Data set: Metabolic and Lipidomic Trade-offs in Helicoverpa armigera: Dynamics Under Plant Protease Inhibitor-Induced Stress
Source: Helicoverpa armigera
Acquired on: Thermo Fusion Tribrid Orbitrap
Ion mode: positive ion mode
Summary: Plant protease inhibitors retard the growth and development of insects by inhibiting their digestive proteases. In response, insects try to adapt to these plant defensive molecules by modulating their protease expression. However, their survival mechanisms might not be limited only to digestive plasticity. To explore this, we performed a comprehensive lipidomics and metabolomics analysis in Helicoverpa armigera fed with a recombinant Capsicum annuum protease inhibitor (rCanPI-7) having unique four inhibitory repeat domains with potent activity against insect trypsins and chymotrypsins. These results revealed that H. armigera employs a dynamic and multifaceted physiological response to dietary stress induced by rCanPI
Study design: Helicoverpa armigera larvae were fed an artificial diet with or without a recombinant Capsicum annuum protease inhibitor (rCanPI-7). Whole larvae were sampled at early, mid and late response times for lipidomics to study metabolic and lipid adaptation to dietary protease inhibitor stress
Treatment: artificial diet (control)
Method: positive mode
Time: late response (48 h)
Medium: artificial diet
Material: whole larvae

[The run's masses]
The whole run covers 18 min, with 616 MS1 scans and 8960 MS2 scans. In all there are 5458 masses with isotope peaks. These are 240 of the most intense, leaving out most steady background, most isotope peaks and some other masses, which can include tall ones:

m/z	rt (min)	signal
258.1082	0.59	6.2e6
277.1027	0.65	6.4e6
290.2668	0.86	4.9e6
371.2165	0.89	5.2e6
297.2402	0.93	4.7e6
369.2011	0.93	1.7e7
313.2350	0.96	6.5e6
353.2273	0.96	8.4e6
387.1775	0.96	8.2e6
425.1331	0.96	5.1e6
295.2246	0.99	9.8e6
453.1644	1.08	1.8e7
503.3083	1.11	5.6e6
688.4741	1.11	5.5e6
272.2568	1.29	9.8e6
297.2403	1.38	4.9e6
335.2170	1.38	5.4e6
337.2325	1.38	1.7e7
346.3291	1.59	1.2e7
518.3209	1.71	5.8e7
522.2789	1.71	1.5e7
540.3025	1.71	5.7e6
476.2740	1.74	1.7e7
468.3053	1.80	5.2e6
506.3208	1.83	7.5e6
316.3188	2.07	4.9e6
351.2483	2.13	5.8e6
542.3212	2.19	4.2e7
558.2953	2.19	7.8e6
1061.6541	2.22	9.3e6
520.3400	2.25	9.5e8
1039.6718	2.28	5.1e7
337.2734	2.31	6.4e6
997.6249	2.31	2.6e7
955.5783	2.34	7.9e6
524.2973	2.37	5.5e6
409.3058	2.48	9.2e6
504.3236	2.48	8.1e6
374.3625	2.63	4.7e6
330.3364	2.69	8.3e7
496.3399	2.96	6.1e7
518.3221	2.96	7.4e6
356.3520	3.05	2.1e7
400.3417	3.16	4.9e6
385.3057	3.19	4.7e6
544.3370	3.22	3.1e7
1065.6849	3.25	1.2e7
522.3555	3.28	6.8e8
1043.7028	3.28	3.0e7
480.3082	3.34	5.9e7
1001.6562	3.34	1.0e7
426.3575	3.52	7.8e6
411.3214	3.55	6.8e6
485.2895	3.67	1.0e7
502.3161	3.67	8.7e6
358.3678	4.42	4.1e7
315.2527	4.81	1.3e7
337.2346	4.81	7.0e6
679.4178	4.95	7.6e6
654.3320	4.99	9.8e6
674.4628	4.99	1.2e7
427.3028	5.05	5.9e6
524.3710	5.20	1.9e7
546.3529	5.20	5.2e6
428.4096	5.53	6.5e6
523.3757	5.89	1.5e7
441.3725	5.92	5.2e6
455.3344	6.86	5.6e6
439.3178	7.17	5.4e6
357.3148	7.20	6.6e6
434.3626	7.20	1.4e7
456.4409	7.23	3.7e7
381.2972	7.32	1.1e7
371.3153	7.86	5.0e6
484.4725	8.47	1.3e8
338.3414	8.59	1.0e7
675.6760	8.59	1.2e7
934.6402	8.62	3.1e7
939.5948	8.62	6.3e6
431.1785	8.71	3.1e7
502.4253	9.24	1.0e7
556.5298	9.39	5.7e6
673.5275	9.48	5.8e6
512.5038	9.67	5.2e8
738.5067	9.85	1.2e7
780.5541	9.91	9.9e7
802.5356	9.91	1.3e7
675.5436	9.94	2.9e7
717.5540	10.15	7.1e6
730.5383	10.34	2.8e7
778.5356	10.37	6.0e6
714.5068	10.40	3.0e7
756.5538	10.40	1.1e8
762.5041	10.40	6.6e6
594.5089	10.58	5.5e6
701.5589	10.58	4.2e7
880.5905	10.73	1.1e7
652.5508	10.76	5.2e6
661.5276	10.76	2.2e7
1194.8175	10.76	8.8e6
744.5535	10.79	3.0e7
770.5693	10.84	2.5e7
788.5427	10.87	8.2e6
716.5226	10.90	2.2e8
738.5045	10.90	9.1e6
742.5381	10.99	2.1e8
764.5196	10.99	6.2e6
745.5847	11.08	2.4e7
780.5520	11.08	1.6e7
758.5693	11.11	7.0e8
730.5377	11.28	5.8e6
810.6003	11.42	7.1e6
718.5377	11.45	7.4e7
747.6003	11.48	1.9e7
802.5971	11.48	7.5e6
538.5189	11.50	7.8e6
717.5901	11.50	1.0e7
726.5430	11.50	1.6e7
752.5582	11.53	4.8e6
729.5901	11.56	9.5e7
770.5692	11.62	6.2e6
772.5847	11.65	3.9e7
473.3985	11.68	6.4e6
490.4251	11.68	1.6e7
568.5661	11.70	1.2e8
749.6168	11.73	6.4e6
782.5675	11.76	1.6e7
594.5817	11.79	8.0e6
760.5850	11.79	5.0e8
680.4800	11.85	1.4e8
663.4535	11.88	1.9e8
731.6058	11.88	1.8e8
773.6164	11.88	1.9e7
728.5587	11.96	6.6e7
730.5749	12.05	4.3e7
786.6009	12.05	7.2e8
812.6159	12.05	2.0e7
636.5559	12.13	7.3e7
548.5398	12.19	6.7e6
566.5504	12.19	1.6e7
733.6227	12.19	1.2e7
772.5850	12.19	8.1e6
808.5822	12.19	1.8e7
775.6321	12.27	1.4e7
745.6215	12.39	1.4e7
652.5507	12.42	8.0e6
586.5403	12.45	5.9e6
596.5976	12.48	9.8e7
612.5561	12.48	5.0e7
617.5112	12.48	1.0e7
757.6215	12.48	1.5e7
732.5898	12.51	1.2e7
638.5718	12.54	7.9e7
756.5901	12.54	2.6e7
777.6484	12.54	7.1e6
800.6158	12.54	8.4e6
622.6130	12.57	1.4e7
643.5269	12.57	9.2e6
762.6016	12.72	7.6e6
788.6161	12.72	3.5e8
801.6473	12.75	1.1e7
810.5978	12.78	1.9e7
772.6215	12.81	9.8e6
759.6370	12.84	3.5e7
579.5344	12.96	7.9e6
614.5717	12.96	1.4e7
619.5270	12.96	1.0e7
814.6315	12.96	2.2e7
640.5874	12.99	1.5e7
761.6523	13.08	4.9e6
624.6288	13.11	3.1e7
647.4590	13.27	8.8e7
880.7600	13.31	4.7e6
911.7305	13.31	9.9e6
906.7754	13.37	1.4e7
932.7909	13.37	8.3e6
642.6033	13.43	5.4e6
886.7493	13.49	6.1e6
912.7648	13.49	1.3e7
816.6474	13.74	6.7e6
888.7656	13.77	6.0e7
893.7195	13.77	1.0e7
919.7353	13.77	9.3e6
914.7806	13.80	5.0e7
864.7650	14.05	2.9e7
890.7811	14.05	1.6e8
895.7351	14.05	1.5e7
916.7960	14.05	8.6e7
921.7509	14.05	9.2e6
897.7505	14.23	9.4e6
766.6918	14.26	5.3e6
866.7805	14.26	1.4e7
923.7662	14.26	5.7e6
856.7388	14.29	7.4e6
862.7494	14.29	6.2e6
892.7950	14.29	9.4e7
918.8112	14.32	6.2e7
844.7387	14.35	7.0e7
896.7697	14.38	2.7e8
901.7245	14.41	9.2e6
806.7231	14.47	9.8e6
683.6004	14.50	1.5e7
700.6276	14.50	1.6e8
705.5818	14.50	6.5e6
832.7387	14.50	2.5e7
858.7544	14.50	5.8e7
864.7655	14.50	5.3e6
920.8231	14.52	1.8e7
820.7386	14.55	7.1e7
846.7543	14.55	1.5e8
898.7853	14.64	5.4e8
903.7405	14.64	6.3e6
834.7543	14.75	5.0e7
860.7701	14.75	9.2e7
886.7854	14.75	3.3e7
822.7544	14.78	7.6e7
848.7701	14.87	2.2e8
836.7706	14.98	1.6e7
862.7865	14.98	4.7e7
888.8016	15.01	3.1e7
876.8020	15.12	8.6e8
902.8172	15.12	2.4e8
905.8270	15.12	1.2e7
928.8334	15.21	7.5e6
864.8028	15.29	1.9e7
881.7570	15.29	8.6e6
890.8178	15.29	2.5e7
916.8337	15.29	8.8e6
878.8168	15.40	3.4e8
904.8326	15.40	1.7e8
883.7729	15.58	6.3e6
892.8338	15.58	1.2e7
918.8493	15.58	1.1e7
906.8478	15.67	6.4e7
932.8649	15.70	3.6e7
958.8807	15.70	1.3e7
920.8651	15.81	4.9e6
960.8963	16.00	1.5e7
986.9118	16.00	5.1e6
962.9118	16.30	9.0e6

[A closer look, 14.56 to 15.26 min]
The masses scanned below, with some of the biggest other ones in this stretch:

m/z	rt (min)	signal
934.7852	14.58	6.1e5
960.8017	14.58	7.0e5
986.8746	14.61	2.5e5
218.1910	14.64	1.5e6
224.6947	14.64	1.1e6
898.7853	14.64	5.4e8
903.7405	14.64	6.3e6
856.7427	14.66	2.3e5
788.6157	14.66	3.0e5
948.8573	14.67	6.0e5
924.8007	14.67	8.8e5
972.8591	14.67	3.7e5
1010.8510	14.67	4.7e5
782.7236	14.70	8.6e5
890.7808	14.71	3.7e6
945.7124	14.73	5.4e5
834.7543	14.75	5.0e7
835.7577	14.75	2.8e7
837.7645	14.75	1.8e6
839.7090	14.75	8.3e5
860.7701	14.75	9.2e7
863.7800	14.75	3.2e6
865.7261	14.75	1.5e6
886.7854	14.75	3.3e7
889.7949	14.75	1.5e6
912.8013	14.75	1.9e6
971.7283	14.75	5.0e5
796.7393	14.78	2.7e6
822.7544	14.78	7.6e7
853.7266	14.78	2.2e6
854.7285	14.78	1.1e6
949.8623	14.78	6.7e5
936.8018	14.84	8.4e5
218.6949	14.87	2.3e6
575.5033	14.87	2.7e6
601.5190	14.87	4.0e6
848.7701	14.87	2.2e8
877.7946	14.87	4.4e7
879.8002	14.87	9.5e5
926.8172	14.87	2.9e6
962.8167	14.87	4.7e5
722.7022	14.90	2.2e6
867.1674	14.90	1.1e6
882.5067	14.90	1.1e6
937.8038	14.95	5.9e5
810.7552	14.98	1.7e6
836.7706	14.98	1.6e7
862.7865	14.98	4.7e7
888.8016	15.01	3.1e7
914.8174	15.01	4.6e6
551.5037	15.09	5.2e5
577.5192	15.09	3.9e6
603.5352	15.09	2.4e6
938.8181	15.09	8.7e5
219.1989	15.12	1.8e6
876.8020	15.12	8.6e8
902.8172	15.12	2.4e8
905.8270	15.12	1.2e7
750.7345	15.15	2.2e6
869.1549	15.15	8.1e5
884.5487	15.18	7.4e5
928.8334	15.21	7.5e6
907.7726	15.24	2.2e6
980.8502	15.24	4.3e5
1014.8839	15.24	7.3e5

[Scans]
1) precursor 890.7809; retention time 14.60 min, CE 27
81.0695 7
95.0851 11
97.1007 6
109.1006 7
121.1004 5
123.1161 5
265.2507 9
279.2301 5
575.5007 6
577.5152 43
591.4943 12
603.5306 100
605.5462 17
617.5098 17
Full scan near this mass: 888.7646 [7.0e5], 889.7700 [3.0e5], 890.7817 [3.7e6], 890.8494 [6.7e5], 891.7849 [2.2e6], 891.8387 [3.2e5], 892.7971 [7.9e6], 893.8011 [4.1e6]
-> C55H104NO7+; most likely C55H100O7 as [M+NH4]+. No structure assigned. Likely class: Glycerolipids.
Peak assignments: 81.0695 C6H9+; 95.0851 C7H11+; 97.1007 C7H13+; 109.1006 C8H13+; 121.1004 C9H13+; 123.1161 C9H15+; 265.2507 C18H33O+; 279.2301 C18H31O2+; 575.5007 C37H67O4+; 577.5152 C37H69O4+; 591.4943 C37H67O5+; 603.5306 C39H71O4+; 605.5462 C39H73O4+; 617.5098 C39H69O5+

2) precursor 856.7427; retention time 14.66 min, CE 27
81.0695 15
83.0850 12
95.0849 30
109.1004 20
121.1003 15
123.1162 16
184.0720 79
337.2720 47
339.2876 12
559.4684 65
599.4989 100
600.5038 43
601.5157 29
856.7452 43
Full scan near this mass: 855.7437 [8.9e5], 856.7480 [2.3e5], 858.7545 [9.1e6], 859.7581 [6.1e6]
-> Level 3: TG 51:5 | C54H94O6 | [M+NH4]+. Only the total of carbons and double bonds is known.
Peak assignments: 81.0695 C6H9+; 83.0850 C6H11+; 95.0849 C7H11+; 109.1004 C8H13+; 121.1003 C9H13+; 123.1162 C9H15+; 337.2720 C21H37O3+; 339.2876 C21H39O3+; 559.4684 C36H63O4+; 599.4989 C39H67O4+; 601.5157 C39H69O4+

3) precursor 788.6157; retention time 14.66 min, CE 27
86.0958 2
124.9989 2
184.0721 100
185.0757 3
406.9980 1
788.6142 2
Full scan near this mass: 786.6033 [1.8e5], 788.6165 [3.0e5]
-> phosphatidylcholine; PC 36:1; C44H86NO8P; [M+H]+.
Peak assignments: 184.0721 C5H15NO4P+; 788.6142 C44H87NO8P+ precursor

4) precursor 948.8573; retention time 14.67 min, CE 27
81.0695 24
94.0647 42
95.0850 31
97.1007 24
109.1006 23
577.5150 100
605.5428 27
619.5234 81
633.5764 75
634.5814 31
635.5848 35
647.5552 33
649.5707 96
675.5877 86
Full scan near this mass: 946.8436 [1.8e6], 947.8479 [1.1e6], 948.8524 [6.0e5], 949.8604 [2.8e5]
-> Best ion formula, uncertain: C59H114NO7+. Likely class: Glycerolipids. This scan alone may not settle the call.
Peak assignments: 81.0695 C6H9+; 95.0850 C7H11+; 97.1007 C7H13+; 109.1006 C8H13+; 577.5150 C37H69O4+; 619.5234 C39H71O5+; 633.5764 C41H77O4+; 647.5552 C41H75O5+; 649.5707 C41H77O5+; 675.5877 C43H79O5+

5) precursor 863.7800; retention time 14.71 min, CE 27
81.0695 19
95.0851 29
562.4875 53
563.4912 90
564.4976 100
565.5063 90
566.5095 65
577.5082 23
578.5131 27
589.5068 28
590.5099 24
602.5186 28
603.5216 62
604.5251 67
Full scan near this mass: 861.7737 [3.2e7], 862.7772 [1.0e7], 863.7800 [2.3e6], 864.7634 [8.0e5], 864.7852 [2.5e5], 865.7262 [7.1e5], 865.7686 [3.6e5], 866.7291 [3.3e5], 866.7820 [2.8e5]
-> The ion is C53H103N2O6+. This ion alone may not settle the call.
Peak assignments: 81.0695 C6H9+; 95.0851 C7H11+; 564.4976 C35H66NO4+; 566.5095 C35H68NO4+; 578.5131 C36H68NO4+; 590.5099 C37H68NO4+; 604.5251 C38H70NO4+

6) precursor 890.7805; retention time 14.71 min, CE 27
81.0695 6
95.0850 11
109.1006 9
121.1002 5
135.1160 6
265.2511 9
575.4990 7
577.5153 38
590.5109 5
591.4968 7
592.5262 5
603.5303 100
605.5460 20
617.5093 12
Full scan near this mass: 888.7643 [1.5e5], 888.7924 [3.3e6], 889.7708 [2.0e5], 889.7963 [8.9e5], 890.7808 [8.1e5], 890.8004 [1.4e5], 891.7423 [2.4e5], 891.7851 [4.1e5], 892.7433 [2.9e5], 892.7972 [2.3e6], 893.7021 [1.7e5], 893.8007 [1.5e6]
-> C55H104NO7+; most likely C55H100O7 as [M+NH4]+. No structure assigned. Likely class: Glycerolipids.
Peak assignments: 81.0695 C6H9+; 95.0850 C7H11+; 109.1006 C8H13+; 121.1002 C9H13+; 135.1160 C10H15+; 265.2511 C18H33O+; 575.4990 C37H67O4+; 577.5153 C37H69O4+; 590.5109 C37H68NO4+; 591.4968 C37H67O5+; 592.5262 C37H70NO4+; 603.5303 C39H71O4+; 605.5460 C39H73O4+; 617.5093 C39H69O5+

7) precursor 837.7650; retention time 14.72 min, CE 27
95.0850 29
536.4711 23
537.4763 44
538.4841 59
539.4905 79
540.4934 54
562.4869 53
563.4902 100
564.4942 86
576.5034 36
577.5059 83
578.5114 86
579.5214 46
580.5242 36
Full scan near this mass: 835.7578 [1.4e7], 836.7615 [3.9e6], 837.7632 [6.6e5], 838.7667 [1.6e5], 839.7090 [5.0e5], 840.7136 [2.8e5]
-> The ion is C51H101N2O6+. This ion alone may not settle the call.
Peak assignments: 95.0850 C7H11+; 540.4934 C33H66NO4+; 563.4902 C35H65NO4+•; 564.4942 C35H66NO4+; 577.5059 C36H67NO4+•; 578.5114 C36H68NO4+; 580.5242 C36H70NO4+

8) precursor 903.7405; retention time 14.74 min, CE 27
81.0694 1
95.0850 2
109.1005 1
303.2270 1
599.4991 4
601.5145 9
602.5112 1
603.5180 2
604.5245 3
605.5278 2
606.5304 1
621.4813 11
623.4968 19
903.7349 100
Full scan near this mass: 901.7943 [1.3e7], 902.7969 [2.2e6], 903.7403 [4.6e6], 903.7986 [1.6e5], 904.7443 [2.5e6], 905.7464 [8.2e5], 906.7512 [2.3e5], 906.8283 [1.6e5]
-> C57H100NaO6+; most likely C57H100O6 as [M+Na]+. No structure assigned. Likely class: Glycerolipids.
Peak assignments: 81.0694 C6H9+; 95.0850 C7H11+; 109.1005 C8H13+; 303.2270 C18H32NaO2+; 605.5278 C42H69O2+; 623.4968 C39H68NaO4+; 903.7349 C57H100NaO6+ precursor

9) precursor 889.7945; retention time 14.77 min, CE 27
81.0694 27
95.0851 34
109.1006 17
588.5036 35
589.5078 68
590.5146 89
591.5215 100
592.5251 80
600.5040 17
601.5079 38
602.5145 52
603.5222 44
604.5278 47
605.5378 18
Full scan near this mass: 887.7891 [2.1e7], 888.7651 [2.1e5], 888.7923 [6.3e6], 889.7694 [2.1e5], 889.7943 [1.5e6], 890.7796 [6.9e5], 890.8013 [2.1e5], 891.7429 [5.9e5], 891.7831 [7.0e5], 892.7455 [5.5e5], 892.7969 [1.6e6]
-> The ion is C55H105N2O6+. This ion alone may not settle the call.
Peak assignments: 81.0694 C6H9+; 95.0851 C7H11+; 109.1006 C8H13+; 591.5215 C37H69NO4+•; 592.5251 C37H70NO4+; 604.5278 C38H70NO4+

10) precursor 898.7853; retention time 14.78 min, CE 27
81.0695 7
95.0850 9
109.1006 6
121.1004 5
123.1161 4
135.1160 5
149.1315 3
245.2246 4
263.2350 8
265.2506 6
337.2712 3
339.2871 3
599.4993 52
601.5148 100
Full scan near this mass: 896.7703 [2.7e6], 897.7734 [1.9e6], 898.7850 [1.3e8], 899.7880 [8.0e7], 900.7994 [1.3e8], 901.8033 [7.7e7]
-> Comes out with scan 8, and the two masses fit one molecule, C57H100O6, as [M+Na]+ there and [M+NH4]+ here. [M+NH4]+ of TG 54:5, C57H100O6 (rule-based lipid annotation).
Peak assignments: 81.0695 C6H9+; 95.0850 C7H11+; 109.1006 C8H13+; 121.1004 C9H13+; 123.1161 C9H15+; 135.1160 C10H15+; 263.2350 C18H31O+; 265.2506 C18H33O+; 599.4993 C39H67O4+; 601.5148 C39H69O4+

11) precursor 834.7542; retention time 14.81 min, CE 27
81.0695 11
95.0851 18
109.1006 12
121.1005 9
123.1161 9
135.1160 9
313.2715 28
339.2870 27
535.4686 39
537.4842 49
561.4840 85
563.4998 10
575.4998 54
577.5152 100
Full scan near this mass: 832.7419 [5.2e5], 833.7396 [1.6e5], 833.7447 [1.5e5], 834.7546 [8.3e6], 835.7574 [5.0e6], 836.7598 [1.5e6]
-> triacylglycerol; TG 49:2; C52H96O6; [M+NH4]+.
Peak assignments: 81.0695 C6H9+; 95.0851 C7H11+; 109.1006 C8H13+; 121.1005 C9H13+; 123.1161 C9H15+; 135.1160 C10H15+; 313.2715 C19H37O3+; 339.2870 C21H39O3+; 535.4686 C34H63O4+; 537.4842 C34H65O4+; 561.4840 C36H65O4+; 563.4998 C36H67O4+; 575.4998 C37H67O4+; 577.5152 C37H69O4+

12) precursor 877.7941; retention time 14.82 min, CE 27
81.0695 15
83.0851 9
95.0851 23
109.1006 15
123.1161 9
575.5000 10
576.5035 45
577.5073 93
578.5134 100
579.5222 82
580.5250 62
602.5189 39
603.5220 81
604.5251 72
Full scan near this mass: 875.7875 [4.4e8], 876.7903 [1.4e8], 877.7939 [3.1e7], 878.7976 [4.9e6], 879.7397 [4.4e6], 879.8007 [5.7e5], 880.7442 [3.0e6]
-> The ion is C54H105N2O6+. This ion alone may not settle the call.
Peak assignments: 81.0695 C6H9+; 83.0851 C6H11+; 95.0851 C7H11+; 109.1006 C8H13+; 123.1161 C9H15+; 575.5000 C37H67O4+; 578.5134 C36H68NO4+; 580.5250 C36H70NO4+; 604.5251 C38H70NO4+

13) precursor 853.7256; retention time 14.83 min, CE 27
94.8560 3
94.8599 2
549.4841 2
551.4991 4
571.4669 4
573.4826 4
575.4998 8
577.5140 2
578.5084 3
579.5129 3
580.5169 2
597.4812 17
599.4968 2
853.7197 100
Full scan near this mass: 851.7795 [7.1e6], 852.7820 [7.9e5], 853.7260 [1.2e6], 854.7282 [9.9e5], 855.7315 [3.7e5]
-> C53H98NaO6+; most likely C53H98O6 as [M+Na]+. No structure assigned. Likely class: Glycerolipids.
Peak assignments: 580.5169 C38H69NaO2+•; 597.4812 C37H66NaO4+; 599.4968 C37H68NaO4+; 853.7197 C53H98NaO6+ precursor

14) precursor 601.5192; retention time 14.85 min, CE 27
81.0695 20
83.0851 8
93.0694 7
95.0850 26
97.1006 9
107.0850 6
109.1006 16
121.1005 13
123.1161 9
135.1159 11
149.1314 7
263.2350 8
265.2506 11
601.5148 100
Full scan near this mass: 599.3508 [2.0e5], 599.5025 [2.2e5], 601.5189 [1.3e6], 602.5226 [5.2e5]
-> The ion is C39H69O4+. Likely class: Glycerolipids.
Peak assignments: 81.0695 C6H9+; 83.0851 C6H11+; 93.0694 C7H9+; 95.0850 C7H11+; 97.1006 C7H13+; 107.0850 C8H11+; 109.1006 C8H13+; 121.1005 C9H13+; 123.1161 C9H15+; 135.1159 C10H15+; 149.1314 C11H17+; 263.2350 C18H31O+; 265.2506 C18H33O+; 601.5148 C39H69O4+ precursor

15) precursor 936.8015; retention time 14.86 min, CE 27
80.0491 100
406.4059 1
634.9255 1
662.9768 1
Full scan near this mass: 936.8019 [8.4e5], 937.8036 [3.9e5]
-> The ion is C58H107NNaO6+. This ion alone may not settle the call.
Peak assignments: 80.0491 C5H6N+

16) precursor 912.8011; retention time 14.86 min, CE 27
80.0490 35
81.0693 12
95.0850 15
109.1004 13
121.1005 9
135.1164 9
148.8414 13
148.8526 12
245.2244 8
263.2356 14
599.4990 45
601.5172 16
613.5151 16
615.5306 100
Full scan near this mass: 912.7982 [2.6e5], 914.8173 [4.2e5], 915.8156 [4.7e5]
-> The ion is C58H106NO6+. Likely class: Glycerolipids.
Peak assignments: 81.0693 C6H9+; 95.0850 C7H11+; 109.1004 C8H13+; 121.1005 C9H13+; 135.1164 C10H15+; 245.2244 C18H29+; 263.2356 C18H31O+; 599.4990 C39H67O4+; 601.5172 C39H69O4+; 613.5151 C40H69O4+; 615.5306 C40H71O4+

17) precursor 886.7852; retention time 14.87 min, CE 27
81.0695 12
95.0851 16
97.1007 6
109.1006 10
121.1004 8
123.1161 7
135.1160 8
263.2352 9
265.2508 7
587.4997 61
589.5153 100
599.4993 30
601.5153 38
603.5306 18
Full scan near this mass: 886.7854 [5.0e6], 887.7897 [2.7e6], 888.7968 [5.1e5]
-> [M+NH4]+ of TG 53:4, C56H100O6 (rule-based lipid annotation). Sum composition; the individual chains are not resolved.
Peak assignments: 81.0695 C6H9+; 95.0851 C7H11+; 97.1007 C7H13+; 109.1006 C8H13+; 121.1004 C9H13+; 123.1161 C9H15+; 135.1160 C10H15+; 263.2352 C18H31O+; 265.2508 C18H33O+; 587.4997 C38H67O4+; 589.5153 C38H69O4+; 599.4993 C39H67O4+; 601.5153 C39H69O4+; 603.5306 C39H71O4+

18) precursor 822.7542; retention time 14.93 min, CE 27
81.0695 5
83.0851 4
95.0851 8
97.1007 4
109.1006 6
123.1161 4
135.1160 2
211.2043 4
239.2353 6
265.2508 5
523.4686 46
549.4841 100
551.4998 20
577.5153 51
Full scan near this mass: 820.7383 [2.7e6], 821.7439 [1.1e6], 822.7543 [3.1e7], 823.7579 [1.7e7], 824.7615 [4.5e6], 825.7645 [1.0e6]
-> Lipid: TG 48:1 (C51H96O6, [M+NH4]+). Only the total of carbons and double bonds is known.
Peak assignments: 81.0695 C6H9+; 95.0851 C7H11+; 109.1006 C8H13+; 123.1161 C9H15+; 211.2043 C14H27O+; 239.2353 C16H31O+; 265.2508 C18H33O+; 523.4686 C33H63O4+; 549.4841 C35H65O4+; 551.4998 C35H67O4+; 577.5153 C37H69O4+

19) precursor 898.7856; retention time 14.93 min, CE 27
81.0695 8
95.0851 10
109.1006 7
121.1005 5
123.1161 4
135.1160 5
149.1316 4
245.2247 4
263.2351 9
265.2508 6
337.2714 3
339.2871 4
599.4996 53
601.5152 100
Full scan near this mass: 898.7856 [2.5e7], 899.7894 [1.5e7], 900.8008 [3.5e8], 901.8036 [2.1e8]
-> Comes out with scan 8, and together they fit one molecule, C57H100O6, as [M+Na]+ there and [M+NH4]+ here. Level 3: TG 54:5 | C57H100O6 | [M+NH4]+. Only the total of carbons and double bonds is known.
Peak assignments: 81.0695 C6H9+; 95.0851 C7H11+; 109.1006 C8H13+; 121.1005 C9H13+; 123.1161 C9H15+; 135.1160 C10H15+; 263.2351 C18H31O+; 265.2508 C18H33O+; 599.4996 C39H67O4+; 601.5152 C39H69O4+

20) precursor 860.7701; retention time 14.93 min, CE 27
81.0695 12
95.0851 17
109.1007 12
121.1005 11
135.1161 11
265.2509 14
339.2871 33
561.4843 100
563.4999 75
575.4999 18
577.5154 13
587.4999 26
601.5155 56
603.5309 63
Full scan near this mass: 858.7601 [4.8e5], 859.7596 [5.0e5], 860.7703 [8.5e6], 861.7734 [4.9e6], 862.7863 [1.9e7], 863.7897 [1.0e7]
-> Level 3: TG 51:3 | C54H98O6 | [M+NH4]+. Sum composition; the individual chains are not resolved.
Peak assignments: 81.0695 C6H9+; 95.0851 C7H11+; 109.1007 C8H13+; 121.1005 C9H13+; 135.1161 C10H15+; 265.2509 C18H33O+; 339.2871 C21H39O3+; 561.4843 C36H65O4+; 563.4999 C36H67O4+; 575.4999 C37H67O4+; 577.5154 C37H69O4+; 587.4999 C38H67O4+; 601.5155 C39H69O4+; 603.5309 C39H71O4+

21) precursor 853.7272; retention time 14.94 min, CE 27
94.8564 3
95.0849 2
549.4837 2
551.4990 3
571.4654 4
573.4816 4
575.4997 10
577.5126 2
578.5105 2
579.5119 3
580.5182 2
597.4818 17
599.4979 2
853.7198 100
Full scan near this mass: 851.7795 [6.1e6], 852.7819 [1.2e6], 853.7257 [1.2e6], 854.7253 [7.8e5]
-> C53H98NaO6+; most likely C53H98O6 as [M+Na]+. No structure assigned. Likely class: Glycerolipids.
Peak assignments: 95.0849 C7H11+; 571.4654 C35H64NaO4+; 573.4816 C35H66NaO4+; 577.5126 C35H70NaO4+; 597.4818 C37H66NaO4+; 853.7198 C53H98NaO6+ precursor

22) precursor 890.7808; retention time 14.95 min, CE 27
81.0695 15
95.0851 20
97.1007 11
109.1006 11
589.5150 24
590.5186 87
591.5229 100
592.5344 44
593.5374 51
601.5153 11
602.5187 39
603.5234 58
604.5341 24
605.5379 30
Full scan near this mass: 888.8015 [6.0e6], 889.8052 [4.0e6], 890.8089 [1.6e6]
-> The ion is C55H104NO7+.

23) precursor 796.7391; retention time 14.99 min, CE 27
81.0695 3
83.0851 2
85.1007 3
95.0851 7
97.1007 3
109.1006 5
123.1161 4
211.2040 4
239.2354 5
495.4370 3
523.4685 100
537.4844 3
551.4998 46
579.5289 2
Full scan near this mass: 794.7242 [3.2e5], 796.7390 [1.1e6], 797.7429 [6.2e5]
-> [M+NH4]+ of TG 46:0, C49H94O6 (rule-based lipid annotation).
Peak assignments: 95.0851 C7H11+; 109.1006 C8H13+; 211.2040 C14H27O+; 239.2354 C16H31O+; 523.4685 C33H63O4+; 551.4998 C35H67O4+

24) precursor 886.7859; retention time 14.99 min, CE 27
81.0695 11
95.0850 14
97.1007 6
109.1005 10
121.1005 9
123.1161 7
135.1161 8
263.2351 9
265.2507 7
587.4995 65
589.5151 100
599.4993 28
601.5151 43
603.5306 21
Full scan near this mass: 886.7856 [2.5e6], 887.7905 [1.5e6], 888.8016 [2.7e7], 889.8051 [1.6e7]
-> Level 3: TG 53:4 | C56H100O6 | [M+NH4]+. Sum composition; the individual chains are not resolved.
Peak assignments: 81.0695 C6H9+; 95.0850 C7H11+; 97.1007 C7H13+; 109.1005 C8H13+; 121.1005 C9H13+; 123.1161 C9H15+; 135.1161 C10H15+; 263.2351 C18H31O+; 265.2507 C18H33O+; 587.4995 C38H67O4+; 589.5151 C38H69O4+; 599.4993 C39H67O4+; 601.5151 C39H69O4+; 603.5306 C39H71O4+

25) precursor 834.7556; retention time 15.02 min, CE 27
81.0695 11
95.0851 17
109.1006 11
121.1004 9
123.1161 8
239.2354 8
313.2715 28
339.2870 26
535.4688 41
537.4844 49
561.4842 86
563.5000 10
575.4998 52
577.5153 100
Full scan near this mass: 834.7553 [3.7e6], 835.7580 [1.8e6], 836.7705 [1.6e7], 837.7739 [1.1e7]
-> triacylglycerol; TG 49:2; C52H96O6; [M+NH4]+.
Peak assignments: 81.0695 C6H9+; 95.0851 C7H11+; 109.1006 C8H13+; 121.1004 C9H13+; 123.1161 C9H15+; 239.2354 C16H31O+; 313.2715 C19H37O3+; 339.2870 C21H39O3+; 535.4688 C34H63O4+; 537.4844 C34H65O4+; 561.4842 C36H65O4+; 563.5000 C36H67O4+; 575.4998 C37H67O4+; 577.5153 C37H69O4+

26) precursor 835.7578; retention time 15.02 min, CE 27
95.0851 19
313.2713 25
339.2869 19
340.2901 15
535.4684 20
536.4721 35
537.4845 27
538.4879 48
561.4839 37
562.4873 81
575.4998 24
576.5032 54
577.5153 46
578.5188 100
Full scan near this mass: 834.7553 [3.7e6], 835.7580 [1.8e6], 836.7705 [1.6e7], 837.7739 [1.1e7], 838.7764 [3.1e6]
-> The ion is C52H100NO6+. What was isolated is the M+1 isotope of that ion.

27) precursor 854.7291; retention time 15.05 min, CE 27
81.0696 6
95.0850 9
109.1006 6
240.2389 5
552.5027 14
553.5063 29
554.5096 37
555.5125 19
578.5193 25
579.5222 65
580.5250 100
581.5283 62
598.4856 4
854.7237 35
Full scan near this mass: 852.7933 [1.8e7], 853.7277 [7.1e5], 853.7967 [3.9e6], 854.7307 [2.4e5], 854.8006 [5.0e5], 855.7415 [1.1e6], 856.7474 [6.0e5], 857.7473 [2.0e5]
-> Best ion formula, uncertain: C53H98NaO6+. What was isolated is the M+1 isotope of that ion. The spectrum may be mixed.

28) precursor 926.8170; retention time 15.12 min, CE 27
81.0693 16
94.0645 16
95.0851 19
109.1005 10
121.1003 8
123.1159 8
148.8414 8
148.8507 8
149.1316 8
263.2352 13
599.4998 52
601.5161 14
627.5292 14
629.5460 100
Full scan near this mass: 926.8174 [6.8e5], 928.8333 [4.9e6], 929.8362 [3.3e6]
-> Lipid: TG 56:5 (C59H104O6, [M+NH4]+). Only the total of carbons and double bonds is known.
Peak assignments: 81.0693 C6H9+; 94.0645 C6H8N+; 95.0851 C7H11+; 109.1005 C8H13+; 121.1003 C9H13+; 123.1159 C9H15+; 149.1316 C11H17+; 263.2352 C18H31O+; 599.4998 C39H67O4+; 601.5161 C39H69O4+; 627.5292 C41H71O4+; 629.5460 C41H73O4+

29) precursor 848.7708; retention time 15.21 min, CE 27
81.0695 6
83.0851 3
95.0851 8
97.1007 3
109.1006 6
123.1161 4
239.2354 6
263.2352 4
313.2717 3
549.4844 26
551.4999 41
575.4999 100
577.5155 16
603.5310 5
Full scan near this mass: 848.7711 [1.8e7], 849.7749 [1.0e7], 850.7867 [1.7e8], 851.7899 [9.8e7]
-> Lipid: TG 50:2 (C53H98O6, [M+NH4]+).
Peak assignments: 81.0695 C6H9+; 95.0851 C7H11+; 109.1006 C8H13+; 123.1161 C9H15+; 239.2354 C16H31O+; 549.4844 C35H65O4+; 551.4999 C35H67O4+; 575.4999 C37H67O4+; 577.5155 C37H69O4+; 603.5310 C39H71O4+

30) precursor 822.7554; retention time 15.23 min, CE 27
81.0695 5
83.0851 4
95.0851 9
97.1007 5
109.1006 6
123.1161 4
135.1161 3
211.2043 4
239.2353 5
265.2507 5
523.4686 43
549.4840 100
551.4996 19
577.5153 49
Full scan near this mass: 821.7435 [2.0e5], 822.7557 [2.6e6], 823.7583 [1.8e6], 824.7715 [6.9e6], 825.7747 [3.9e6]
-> triacylglycerol; TG 48:1; C51H96O6; [M+NH4]+. Only the total of carbons and double bonds is known.
Peak assignments: 81.0695 C6H9+; 95.0851 C7H11+; 97.1007 C7H13+; 109.1006 C8H13+; 239.2353 C16H31O+; 265.2507 C18H33O+; 523.4686 C33H63O4+; 549.4840 C35H65O4+; 551.4996 C35H67O4+; 577.5153 C37H69O4+

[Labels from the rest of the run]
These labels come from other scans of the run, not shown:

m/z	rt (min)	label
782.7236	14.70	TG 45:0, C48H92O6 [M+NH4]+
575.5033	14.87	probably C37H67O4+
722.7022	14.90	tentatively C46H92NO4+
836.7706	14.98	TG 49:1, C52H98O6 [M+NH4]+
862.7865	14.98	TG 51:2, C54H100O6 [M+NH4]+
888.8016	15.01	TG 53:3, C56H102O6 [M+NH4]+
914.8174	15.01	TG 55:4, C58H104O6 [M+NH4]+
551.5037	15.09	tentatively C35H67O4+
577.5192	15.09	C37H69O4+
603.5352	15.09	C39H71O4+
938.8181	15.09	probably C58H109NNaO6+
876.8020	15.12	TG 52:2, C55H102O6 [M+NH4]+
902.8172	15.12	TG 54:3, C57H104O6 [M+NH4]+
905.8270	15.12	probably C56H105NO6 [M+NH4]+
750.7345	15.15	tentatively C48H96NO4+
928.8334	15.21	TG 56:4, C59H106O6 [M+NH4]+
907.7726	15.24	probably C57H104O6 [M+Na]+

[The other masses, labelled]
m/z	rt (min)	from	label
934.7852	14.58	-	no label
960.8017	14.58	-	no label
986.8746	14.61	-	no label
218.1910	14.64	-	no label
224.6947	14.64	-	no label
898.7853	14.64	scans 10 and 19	TG 54:5, C57H100O6 [M+NH4]+
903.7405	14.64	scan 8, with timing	probably [M+Na]+ of the molecule that gives 898.7853 (TG 54:5)
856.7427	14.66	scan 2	TG 51:5, C54H94O6 [M+NH4]+
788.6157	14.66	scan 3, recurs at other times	PC 36:1, C44H86NO8P [M+H]+ (perhaps background, or a peak's tail)
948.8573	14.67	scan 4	tentatively C59H114NO7+
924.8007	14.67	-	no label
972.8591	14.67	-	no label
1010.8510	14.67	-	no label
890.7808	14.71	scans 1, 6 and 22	probably C55H100O7 [M+NH4]+
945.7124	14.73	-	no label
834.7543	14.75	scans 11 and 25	TG 49:2, C52H96O6 [M+NH4]+
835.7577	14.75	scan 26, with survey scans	probably an isotope peak of 834.7543
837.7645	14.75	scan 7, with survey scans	probably an isotope peak of 834.7543, and not the ion that its scan alone suggests
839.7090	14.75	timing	probably [M+Na]+ of the molecule that gives 834.7543 (TG 49:2)
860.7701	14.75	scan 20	TG 51:3, C54H98O6 [M+NH4]+
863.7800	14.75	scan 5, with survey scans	probably an isotope peak of 860.7701, and not the ion that its scan alone suggests
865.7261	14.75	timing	probably [M+Na]+ of the molecule that gives 860.7701 (TG 51:3)
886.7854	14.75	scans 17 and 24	TG 53:4, C56H100O6 [M+NH4]+
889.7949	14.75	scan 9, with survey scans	probably an isotope peak of 886.7854, and not the ion that its scan alone suggests
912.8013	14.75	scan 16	C58H106NO6+
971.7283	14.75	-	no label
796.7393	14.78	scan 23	TG 46:0, C49H94O6 [M+NH4]+
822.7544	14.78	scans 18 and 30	TG 48:1, C51H96O6 [M+NH4]+
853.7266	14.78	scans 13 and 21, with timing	probably [M+Na]+ of the molecule that gives 848.7701 (TG 50:2)
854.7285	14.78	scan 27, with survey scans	probably an isotope peak of 853.7266
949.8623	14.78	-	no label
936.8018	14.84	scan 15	probably C58H107NNaO6+
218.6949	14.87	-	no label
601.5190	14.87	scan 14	C39H69O4+
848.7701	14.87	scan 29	TG 50:2, C53H98O6 [M+NH4]+
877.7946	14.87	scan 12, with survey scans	probably an isotope peak of 874.7859, and not the ion that its scan alone suggests
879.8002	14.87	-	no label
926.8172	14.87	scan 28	TG 56:5, C59H104O6 [M+NH4]+
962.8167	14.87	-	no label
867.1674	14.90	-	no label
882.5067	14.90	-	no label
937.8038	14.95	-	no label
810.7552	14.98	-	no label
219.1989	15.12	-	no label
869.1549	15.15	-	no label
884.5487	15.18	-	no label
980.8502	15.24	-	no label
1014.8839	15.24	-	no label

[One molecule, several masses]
- At 14.64 min, 2 masses probably come from one molecule, TG 54:5 (C57H100O6): 898.7853 [M+NH4]+ and 903.7405 [M+Na]+.
- At 14.75 min, 2 masses probably come from one molecule, TG 51:3 (C54H98O6): 860.7701 [M+NH4]+ and 865.7261 [M+Na]+.
- At 14.75 min, 2 masses probably come from one molecule, TG 49:2 (C52H96O6): 834.7543 [M+NH4]+ and 839.7090 [M+Na]+.
- At 14.87 min, 2 masses probably come from one molecule, TG 50:2 (C53H98O6): 848.7701 [M+NH4]+ and 853.7266 [M+Na]+.